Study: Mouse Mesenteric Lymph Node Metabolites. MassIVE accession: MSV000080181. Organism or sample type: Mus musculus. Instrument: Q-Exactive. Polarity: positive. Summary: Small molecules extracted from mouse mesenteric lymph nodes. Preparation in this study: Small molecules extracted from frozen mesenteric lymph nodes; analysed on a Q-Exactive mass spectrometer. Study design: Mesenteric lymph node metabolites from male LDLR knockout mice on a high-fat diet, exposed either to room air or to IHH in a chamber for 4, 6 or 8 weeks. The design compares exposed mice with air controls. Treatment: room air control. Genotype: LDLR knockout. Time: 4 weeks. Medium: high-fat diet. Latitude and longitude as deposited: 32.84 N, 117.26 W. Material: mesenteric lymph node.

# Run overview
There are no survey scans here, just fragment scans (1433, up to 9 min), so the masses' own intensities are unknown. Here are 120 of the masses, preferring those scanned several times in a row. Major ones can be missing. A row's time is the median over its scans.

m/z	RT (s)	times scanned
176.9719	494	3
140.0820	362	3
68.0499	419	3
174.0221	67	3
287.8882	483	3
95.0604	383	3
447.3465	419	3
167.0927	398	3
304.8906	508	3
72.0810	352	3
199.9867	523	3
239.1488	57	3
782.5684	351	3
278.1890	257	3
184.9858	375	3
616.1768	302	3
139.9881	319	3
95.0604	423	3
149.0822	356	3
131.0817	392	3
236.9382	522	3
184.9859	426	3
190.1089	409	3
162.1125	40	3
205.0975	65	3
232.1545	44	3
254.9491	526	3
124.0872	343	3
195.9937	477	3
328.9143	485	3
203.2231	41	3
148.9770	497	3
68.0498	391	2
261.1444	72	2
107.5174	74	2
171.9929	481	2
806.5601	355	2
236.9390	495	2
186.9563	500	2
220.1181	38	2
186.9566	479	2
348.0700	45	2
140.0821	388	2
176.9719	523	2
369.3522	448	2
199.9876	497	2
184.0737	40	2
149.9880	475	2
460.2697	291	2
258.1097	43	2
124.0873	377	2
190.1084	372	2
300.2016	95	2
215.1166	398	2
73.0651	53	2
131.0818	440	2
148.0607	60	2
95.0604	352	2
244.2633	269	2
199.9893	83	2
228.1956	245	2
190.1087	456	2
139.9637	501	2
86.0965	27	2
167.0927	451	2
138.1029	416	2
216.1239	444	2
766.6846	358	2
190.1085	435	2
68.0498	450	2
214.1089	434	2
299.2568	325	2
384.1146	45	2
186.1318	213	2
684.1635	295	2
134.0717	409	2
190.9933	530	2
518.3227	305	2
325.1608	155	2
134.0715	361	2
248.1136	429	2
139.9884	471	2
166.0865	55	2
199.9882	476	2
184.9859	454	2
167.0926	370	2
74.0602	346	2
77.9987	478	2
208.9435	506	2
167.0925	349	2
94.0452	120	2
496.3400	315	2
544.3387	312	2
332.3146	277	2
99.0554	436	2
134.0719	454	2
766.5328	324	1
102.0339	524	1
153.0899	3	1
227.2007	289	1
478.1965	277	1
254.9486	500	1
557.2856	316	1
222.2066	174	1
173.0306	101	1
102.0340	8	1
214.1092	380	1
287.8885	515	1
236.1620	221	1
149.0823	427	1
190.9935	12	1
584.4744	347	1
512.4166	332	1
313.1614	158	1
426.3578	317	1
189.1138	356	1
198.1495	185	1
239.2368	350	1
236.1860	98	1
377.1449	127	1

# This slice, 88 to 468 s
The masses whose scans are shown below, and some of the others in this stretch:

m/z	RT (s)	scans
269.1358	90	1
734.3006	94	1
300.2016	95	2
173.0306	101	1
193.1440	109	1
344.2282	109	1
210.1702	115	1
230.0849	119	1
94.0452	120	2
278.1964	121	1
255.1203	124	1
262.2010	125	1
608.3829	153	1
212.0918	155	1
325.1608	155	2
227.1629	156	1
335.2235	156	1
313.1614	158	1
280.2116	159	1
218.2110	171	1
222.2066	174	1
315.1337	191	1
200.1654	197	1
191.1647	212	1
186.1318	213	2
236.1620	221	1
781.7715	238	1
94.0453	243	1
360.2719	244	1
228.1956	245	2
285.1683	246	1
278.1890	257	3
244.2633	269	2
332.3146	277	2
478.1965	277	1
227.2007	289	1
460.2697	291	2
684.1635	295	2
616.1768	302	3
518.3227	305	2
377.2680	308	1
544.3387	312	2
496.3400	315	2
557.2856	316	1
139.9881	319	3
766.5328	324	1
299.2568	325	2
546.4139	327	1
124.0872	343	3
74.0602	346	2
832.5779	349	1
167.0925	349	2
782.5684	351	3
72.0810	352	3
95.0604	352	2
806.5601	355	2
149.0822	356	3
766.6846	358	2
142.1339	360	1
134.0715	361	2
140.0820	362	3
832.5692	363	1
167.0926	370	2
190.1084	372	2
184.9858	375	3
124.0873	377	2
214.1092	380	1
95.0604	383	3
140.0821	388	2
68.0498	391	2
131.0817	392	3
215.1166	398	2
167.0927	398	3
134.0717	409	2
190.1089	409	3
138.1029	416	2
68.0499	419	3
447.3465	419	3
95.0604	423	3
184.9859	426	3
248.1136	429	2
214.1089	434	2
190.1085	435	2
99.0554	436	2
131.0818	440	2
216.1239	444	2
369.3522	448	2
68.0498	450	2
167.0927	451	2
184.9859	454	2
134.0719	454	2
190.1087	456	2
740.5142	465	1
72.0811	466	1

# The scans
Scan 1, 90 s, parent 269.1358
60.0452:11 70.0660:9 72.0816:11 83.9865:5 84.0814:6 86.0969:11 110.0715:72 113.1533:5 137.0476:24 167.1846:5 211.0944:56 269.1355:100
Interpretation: Low-mass fragments fit 86.0969 C5H12N+, 72.0816 C4H10N+, 70.0660 C4H8N+, 60.0452 C2H6NO+. Often a marker: 86.0969 (leucine or isoleucine immonium); isomers are possible. Formula: undetermined. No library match.

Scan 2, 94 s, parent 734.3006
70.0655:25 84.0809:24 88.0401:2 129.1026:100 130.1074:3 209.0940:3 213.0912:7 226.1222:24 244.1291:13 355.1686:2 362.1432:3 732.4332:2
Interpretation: Composition C29H48N7O13S+; not identified further. Estimated probability 0.95. Class: Polypeptides.
Peaks:
129.1026 = C6H13N2O+
84.0809 = C5H10N+
70.0655 = C4H8N+

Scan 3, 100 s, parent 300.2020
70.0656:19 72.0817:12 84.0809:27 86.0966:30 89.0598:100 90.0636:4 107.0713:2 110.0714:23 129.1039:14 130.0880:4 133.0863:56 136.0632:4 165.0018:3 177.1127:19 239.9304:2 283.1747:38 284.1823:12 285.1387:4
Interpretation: Composition C12H30NO7+; not identified further. Estimated probability 1.00. Class: Organooxygen compounds.
Peaks:
283.1747 = C12H27O7+ (NH3 lost)
133.0863 = C6H13O3+
89.0598 = C4H9O2+

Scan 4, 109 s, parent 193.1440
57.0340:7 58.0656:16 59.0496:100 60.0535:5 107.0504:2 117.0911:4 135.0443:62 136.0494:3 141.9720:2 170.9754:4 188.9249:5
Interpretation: Ion C9H21O4+, likely [M+H]+ of C9H20O4; structure open. Estimated probability 0.98. Class: Organooxygen compounds.
Possible structures for C9H20O4 [M+H]+ (probability):
2-[2-(2-hydroxypropoxy)propoxy]propan-1-ol, CC(O)COC(C)COC(C)CO (0.34)
3-[3-(3-hydroxypropoxy)propoxy]propan-1-ol, OCCCOCCCOCCCO (0.28)
1-[2-(2-hydroxypropoxy)propoxy]propan-2-ol, CC(O)COCC(C)OCC(C)O (0.05)
other (0.33)
Peaks:
117.0911 = C6H13O2+ (C3H8O2 lost)
59.0496 = C3H7O+
57.0340 = C3H5O+

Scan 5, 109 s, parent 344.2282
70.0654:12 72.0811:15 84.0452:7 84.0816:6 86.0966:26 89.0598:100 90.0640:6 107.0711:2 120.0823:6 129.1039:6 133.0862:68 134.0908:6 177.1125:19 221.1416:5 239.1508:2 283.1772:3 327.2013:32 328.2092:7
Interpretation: Composition C14H34NO8+; not identified further. Estimated probability 1.00. Class: Organooxygen compounds.
Peaks:
327.2013 = C14H31O8+ (NH3 lost)
177.1125 = C8H17O4+
133.0862 = C6H13O3+
89.0598 = C4H9O2+

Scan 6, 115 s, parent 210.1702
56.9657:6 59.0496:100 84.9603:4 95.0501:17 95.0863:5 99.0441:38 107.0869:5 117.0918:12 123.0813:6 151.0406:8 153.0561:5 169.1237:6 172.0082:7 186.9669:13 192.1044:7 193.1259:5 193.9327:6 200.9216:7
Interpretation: Ion C9H24NO4+, likely [M+NH4]+ of C9H20O4; structure open. Estimated probability 0.93. Class: Organooxygen compounds.
Possible structures for C9H20O4 [M+NH4]+ (probability):
2-[2-(2-hydroxypropoxy)propoxy]propan-1-ol, CC(O)COC(C)COC(C)CO (0.20)
other (0.80)
Peaks:
117.0918 = C6H13O2+
99.0441 = C5H7O2+
95.0863 = C7H11+
95.0501 = C6H7O+
59.0496 = C3H7O+

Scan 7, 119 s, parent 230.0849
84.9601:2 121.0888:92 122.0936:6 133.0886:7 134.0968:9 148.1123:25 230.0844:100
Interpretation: Ion C10H16NO3S+, likely [M+H]+ of C10H15NO3S; structure open. Estimated probability 0.99.
Possible structures for C10H15NO3S [M+H]+ (probability):
Cc1cccc(C)c1NCCS(=O)(=O)O (in silico) (0.10)
Cc1ccc(N(C)CCS(=O)(=O)O)cc1 (in silico) (0.06)
Cc1cccc(NCCS(=O)(=O)O)c1C (in silico) (0.03)
other (0.81)
Peaks:
230.0844 = precursor
148.1123 = C10H14N+ (H2O3S lost)
134.0968 = C9H12N+ (CH4O3S lost)
121.0888 = C8H11N+•

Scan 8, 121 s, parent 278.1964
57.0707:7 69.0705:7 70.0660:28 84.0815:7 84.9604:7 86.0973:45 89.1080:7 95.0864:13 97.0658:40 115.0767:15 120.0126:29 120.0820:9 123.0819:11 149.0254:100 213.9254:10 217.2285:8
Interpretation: Low-mass fragments fit 120.0820 C8H10N+, 95.0864 C7H11+, 89.1080 C4H13N2+, 86.0973 C5H12N+, 84.0815 C5H10N+, 70.0660 C4H8N+, 69.0705 C5H9+, 57.0707 C4H9+. Often a marker: 86.0973 (leucine or isoleucine immonium), 70.0660 (proline immonium); isomers are possible. Formula: undetermined. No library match.

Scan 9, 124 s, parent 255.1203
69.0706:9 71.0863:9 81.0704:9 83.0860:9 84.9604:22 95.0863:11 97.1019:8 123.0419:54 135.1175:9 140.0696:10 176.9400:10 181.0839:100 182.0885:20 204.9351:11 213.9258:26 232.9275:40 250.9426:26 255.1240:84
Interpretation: Low-mass fragments fit 97.1019 C7H13+, 95.0863 C7H11+, 83.0860 C6H11+, 81.0704 C6H9+, 71.0863 C5H11+, 69.0706 C5H9+. Formula: undetermined. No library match.

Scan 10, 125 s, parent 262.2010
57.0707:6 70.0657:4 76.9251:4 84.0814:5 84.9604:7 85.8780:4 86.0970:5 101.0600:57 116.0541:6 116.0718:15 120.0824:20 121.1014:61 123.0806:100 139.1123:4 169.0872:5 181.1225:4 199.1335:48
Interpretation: Composition C13H28NO4+; not identified further. Estimated probability 0.98.
Peaks:
199.1335 = C11H19O3+
181.1225 = C11H17O2+
139.1123 = C9H15O+
123.0806 = C8H11O+
121.1014 = C9H13+
101.0600 = C5H9O2+
57.0707 = C4H9+

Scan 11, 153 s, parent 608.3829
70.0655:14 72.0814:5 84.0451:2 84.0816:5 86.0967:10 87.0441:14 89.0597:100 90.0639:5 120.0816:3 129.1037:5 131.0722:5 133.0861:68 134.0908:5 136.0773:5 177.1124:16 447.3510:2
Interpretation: Composition C26H58NO14+; not identified further. Estimated probability 1.00. Class: Organooxygen compounds.
Peaks:
177.1124 = C8H17O4+
133.0861 = C6H13O3+
89.0597 = C4H9O2+
87.0441 = C4H7O2+

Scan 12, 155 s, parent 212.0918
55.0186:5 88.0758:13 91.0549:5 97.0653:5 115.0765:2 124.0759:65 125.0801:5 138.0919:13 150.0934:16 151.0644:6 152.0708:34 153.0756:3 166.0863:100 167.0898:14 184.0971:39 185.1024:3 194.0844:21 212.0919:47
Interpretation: Ion C10H14NO4+, likely [M+H]+ of C10H13NO4; structure open. Estimated probability 0.86.
Peaks:
212.0919 = precursor
184.0971 = C9H14NO3+ (CO lost)
166.0863 = C9H12NO2+ (CH2O2 lost)
152.0708 = C8H10NO2+ (C2H4O2 lost)
138.0919 = C8H12NO+ (C2H2O3 lost)
124.0759 = C7H10NO+ (C3H4O3 lost)
97.0653 = C6H9O+
91.0549 = C7H7+
88.0758 = C4H10NO+
55.0186 = C3H3O+

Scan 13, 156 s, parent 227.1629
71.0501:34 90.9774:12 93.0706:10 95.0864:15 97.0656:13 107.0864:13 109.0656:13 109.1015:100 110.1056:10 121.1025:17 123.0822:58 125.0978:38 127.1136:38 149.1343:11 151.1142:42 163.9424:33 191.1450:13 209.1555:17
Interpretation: Composition C13H23O3+; not identified further. A better scan would help confirm this.

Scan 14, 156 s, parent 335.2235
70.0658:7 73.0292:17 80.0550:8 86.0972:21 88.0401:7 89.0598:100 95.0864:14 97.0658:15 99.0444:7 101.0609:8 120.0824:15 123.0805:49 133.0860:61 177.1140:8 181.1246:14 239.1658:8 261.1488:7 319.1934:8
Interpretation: Low-mass fragments fit 101.0609 C5H9O2+, 97.0658 C6H9O+, 95.0864 C7H11+, 89.0598 C4H9O2+, 88.0401 C3H6NO2+, 86.0972 C5H12N+, 73.0292 C3H5O2+, 70.0658 C4H8N+. Often a marker: 89.0598 (polyethylene glycol unit), 86.0972 (leucine or isoleucine immonium); isomers are possible. Formula: undetermined. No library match.

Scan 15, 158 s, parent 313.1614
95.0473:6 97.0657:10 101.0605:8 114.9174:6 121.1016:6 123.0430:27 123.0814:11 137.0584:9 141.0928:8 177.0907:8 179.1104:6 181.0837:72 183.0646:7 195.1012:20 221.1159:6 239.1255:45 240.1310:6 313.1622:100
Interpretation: Ion C14H26NaO6+, likely [M+Na]+ of C14H26O6; structure open. A better scan would help confirm this. Estimated probability 0.78.
Peaks:
313.1622 = precursor
239.1255 = C11H20NaO4+ (C3H6O2 lost)
195.1012 = C11H15O3+
181.0837 = C8H14NaO3+
177.0907 = C11H13O2+
137.0584 = C6H10NaO2+
123.0814 = C8H11O+
123.0430 = C7H7O2+
121.1016 = C9H13+
101.0605 = C5H9O2+
97.0657 = C6H9O+
95.0473 = C4H8NaO+

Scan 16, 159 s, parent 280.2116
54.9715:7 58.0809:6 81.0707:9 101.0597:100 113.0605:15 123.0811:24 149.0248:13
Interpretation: Ion C13H30NO5+, likely [M+NH4]+ of C13H26O5; structure open. Estimated probability 0.96.
Peaks:
123.0811 = C8H11O+
113.0605 = C6H9O2+
101.0597 = C5H9O2+
81.0707 = C6H9+

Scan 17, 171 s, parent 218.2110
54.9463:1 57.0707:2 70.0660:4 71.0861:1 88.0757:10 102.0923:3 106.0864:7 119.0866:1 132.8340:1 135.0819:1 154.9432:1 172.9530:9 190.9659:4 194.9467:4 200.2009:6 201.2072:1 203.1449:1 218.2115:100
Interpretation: Composition C12H28NO2+; not identified further. Estimated probability 0.98.
Peaks:
218.2115 = precursor
200.2009 = C12H26NO+ (H2O lost)
71.0861 = C5H11+
57.0707 = C4H9+

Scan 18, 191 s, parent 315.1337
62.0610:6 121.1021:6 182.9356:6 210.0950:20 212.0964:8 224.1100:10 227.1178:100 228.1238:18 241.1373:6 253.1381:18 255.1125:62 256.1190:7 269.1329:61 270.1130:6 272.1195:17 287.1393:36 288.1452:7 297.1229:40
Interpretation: Ion C17H19N2O4+, likely [M+H]+ of C17H18N2O4; structure open. Estimated probability 0.95. Class: Tetrapyrroles and derivatives.
Possible structures for C17H18N2O4 [M+H]+ (probability):
C=CC1=C(C)C(=O)NC1=Cc1[nH]c(C=O)c(CCC(=O)O)c1C (0.18)
C=CC1=C(C)C(=Cc2[nH]c(C=O)c(CCC(=O)O)c2C)NC1=O (0.09)
other (0.73)
Peaks:
297.1229 = C17H17N2O3+ (H2O lost)
287.1393 = C16H19N2O3+ (CO lost)
270.1130 = C16H16NO3+ (CH3NO lost)
255.1125 = C15H15N2O2+ (C2H4O2 lost)
227.1178 = C14H15N2O+ (C3H4O3 lost)
121.1021 = C9H13+
62.0610 = C2H8NO+

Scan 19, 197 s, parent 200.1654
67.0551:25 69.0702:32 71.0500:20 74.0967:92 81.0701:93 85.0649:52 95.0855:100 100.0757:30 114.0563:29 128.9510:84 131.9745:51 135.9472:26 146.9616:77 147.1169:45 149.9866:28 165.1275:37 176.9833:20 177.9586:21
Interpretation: Composition C11H22NO2+; not identified further. Estimated probability 0.94.
Possible structures for C11H21NO2 [M+H]+ (probability):
10-oxoundecanamide, CC(=O)CCCCCCCCC(N)=O (0.15)
11-oxoundecanamide, NC(=O)CCCCCCCCCC=O (0.08)
other (0.77)
Peaks:
165.1275 = C11H17O+ (H2O + NH3 lost)
147.1169 = C11H15+ (2 H2O + NH3 lost)
100.0757 = C5H10NO+
95.0855 = C7H11+
85.0649 = C5H9O+
81.0701 = C6H9+
74.0967 = C4H12N+
71.0500 = C4H7O+
69.0702 = C5H9+
67.0551 = C5H7+

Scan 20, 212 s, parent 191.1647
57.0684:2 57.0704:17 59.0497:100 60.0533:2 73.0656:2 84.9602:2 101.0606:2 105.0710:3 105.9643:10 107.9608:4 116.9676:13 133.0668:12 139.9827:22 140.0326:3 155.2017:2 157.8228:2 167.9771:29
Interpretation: Ion C10H23O3+, likely [M+H]+ of C10H22O3; structure open. Estimated probability 0.96. Class: Organooxygen compounds.
Possible structures for C10H22O3 [M+H]+ (probability):
1-(1-butoxypropan-2-yloxy)propan-2-ol, CCCCOCC(C)OCC(C)O (0.21)
3-(3-butoxypropoxy)propan-1-ol, CCCCOCCCOCCCO (in silico) (0.05)
2-(2-butoxypropoxy)propan-1-ol, CCCCOC(C)COC(C)CO (0.04)
other (0.70)
Peaks:
59.0497 = C3H7O+
57.0704 = C4H9+

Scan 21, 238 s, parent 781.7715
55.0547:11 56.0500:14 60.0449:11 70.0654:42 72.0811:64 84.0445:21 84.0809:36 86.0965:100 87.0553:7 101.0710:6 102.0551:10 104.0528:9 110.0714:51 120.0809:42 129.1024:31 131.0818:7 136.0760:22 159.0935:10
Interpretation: Low-mass fragments fit 120.0809 C8H10N+, 102.0551 C4H8NO2+, 101.0710 C4H9N2O+, 87.0553 C3H7N2O+, 86.0965 C5H12N+, 84.0809 C5H10N+, 84.0445 C4H6NO+, 72.0811 C4H10N+, 70.0654 C4H8N+, 60.0449 C2H6NO+, 56.0500 C3H6N+, 55.0547 C4H7+. Often a marker: 120.0809 (phenylalanine immonium), 86.0965 (leucine or isoleucine immonium), 84.0809 (lysine or pipecolate immonium); isomers are possible. Formula: undetermined. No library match.

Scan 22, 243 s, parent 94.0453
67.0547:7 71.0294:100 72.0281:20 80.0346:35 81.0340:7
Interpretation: Formula: undetermined. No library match.

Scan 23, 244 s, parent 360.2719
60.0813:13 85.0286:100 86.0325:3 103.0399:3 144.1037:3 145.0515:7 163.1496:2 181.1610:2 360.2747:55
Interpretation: Tentatively the lipid CAR 12:0;O (C19H37NO5, [M+H]+). Estimated probability 0.60.
Peaks:
360.2747 = precursor
85.0286 = C4H5O2+
60.0813 = C3H10N+

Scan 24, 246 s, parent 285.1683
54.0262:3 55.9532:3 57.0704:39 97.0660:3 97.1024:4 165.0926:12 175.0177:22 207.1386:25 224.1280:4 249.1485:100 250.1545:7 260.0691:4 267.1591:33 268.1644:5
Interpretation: Ion C15H25O5+, likely [M+H]+ of C15H24O5; structure open. Estimated probability 0.89.
Possible structures for C15H24O5 [M+H]+ (probability):
Dihydroartemisinin, CC1CCC2C(C)C(O)OC3OC4(C)CCC1C32OO4 (0.14)
CC(C)(C)C1(O)CC2OCCC23COC2OCC(O)C231 (0.03)
other (0.83)
Peaks:
267.1591 = C15H23O4+ (H2O lost)
249.1485 = C15H21O3+ (2 H2O lost)
207.1386 = C13H19O2+ (C2H6O3 lost)
57.0704 = C4H9+

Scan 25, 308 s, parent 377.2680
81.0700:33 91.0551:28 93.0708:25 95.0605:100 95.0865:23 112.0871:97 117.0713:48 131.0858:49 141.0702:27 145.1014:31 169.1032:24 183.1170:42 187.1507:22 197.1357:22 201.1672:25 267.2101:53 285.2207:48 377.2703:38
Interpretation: Ion formula probably C23H37O4+. A better scan would help confirm this.

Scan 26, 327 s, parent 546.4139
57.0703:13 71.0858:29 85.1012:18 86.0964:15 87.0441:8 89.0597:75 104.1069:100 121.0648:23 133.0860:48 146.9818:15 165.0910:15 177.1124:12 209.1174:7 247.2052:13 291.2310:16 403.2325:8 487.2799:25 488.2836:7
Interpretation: Low-mass fragments fit 104.1069 C5H14NO+, 89.0597 C4H9O2+, 87.0441 C4H7O2+, 86.0964 C5H12N+, 85.1012 C6H13+, 71.0858 C5H11+, 57.0703 C4H9+. Often a marker: 104.1069 (choline), 89.0597 (polyethylene glycol unit); isomers are possible. Formula: undetermined. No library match.

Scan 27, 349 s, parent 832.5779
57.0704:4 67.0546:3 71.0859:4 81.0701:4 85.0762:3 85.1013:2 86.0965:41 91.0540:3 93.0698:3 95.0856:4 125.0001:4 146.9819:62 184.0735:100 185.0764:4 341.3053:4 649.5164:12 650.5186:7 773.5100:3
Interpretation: Ion formula probably C46H84NNaO8P+. Estimated probability 0.81. Class: Glycerophospholipids.
Peaks:
146.9819 = C2H5NaO4P+
95.0856 = C7H11+
86.0965 = C5H12N+

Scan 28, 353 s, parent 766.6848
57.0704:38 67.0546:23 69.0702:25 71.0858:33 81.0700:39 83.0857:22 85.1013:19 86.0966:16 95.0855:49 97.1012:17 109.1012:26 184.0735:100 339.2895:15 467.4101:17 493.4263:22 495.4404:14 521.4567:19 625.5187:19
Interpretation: Low-mass fragments fit 109.1012 C8H13+, 97.1012 C7H13+, 95.0855 C7H11+, 86.0966 C5H12N+, 85.1013 C6H13+, 83.0857 C6H11+, 81.0700 C6H9+, 71.0858 C5H11+, 69.0702 C5H9+, 67.0546 C5H7+, 57.0704 C4H9+. Formula: undetermined. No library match.

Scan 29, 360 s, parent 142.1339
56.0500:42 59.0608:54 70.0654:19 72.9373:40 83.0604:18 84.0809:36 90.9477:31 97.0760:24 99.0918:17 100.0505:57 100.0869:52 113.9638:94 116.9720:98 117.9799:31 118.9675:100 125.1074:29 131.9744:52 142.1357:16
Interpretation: Ion C7H16N3+, likely [M+H]+ of C7H15N3; structure open. Some main peaks are unassigned, so the spectrum may be mixed.

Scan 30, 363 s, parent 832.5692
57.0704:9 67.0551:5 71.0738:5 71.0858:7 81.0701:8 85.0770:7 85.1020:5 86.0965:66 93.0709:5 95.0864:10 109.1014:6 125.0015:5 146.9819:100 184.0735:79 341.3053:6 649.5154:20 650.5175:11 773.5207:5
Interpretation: Low-mass fragments fit 109.1014 C8H13+, 95.0864 C7H11+, 86.0965 C5H12N+, 85.0770 C4H9N2+, 81.0701 C6H9+, 71.0858 C5H11+, 57.0704 C4H9+. Formula: undetermined. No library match.

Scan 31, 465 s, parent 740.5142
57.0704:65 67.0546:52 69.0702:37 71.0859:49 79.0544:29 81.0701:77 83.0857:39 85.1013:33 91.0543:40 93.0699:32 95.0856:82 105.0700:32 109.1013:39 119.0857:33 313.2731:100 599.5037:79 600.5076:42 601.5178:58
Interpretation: Low-mass fragments fit 119.0857 C9H11+, 109.1013 C8H13+, 105.0700 C8H9+, 95.0856 C7H11+, 93.0699 C7H9+, 91.0543 C7H7+, 85.1013 C6H13+, 83.0857 C6H11+, 81.0701 C6H9+, 79.0544 C6H7+, 71.0859 C5H11+, 69.0702 C5H9+, 67.0546 C5H7+, 57.0704 C4H9+. Often a marker: 91.0543 (benzyl or tropylium); isomers are possible. Formula: undetermined. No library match.

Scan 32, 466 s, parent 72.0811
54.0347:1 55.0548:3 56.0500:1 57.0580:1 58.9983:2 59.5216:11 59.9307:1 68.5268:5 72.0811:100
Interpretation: Ion C4H10N+, likely [M+H]+ of C4H9N; structure open.

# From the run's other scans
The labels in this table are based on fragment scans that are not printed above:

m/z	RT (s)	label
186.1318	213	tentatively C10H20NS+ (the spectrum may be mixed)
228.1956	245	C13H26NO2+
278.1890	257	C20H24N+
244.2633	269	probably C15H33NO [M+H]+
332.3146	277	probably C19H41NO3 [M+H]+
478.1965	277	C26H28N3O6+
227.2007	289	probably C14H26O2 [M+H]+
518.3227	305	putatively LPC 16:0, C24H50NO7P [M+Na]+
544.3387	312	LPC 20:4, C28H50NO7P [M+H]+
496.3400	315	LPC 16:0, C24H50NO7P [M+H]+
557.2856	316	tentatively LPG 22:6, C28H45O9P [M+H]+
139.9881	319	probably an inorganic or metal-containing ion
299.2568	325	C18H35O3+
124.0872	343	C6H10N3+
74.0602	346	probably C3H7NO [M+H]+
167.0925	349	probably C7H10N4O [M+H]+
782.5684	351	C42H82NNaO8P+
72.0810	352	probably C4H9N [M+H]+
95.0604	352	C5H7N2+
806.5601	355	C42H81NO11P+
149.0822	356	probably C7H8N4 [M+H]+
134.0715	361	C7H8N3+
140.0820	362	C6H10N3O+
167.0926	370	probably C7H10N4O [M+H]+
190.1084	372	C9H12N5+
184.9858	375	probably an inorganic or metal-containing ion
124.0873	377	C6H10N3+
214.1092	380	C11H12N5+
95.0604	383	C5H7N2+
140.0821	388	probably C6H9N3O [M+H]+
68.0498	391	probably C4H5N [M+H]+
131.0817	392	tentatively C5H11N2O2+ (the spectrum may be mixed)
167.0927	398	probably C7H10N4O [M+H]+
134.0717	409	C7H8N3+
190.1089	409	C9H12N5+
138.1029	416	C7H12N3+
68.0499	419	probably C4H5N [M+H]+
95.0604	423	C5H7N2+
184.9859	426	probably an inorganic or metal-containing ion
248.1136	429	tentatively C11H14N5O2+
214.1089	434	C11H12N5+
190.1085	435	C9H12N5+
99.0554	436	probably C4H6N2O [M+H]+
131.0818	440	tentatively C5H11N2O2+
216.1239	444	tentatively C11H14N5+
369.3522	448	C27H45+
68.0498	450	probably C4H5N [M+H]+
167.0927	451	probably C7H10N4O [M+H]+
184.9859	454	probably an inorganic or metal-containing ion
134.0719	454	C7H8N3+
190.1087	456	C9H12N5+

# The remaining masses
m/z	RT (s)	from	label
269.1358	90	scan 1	unlabelled
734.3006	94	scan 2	C29H48N7O13S+
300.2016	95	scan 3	C12H30NO7+
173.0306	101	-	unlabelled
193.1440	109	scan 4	probably C9H20O4 [M+H]+
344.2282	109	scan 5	C14H34NO8+
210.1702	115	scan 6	probably C9H20O4 [M+NH4]+
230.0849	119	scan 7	probably C10H15NO3S [M+H]+
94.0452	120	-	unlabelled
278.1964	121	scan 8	unlabelled
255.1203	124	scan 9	unlabelled
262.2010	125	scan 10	C13H28NO4+
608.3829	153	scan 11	C26H58NO14+
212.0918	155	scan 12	probably C10H13NO4 [M+H]+
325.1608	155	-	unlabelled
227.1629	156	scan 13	probably C13H23O3+
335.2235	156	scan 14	unlabelled
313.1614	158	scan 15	probably C14H26O6 [M+Na]+
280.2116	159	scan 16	probably C13H26O5 [M+NH4]+
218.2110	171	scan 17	C12H28NO2+
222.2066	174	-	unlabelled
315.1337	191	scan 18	probably C17H18N2O4 [M+H]+
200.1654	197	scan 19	C11H22NO2+
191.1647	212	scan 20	probably C10H22O3 [M+H]+
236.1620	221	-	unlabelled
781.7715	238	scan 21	unlabelled
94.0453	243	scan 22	unlabelled
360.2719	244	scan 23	tentatively CAR 12:0;O, C19H37NO5 [M+H]+
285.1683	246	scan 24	probably C15H24O5 [M+H]+
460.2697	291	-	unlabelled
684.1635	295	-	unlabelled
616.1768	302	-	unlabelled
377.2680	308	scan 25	tentatively C23H37O4+
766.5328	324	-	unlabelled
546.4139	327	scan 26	unlabelled
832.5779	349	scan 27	tentatively C46H84NNaO8P+
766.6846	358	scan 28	unlabelled
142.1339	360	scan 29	probably C7H15N3 [M+H]+ (the spectrum may be mixed)
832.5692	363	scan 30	unlabelled
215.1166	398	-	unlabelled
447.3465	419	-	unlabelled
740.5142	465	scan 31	unlabelled
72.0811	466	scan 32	probably C4H9N [M+H]+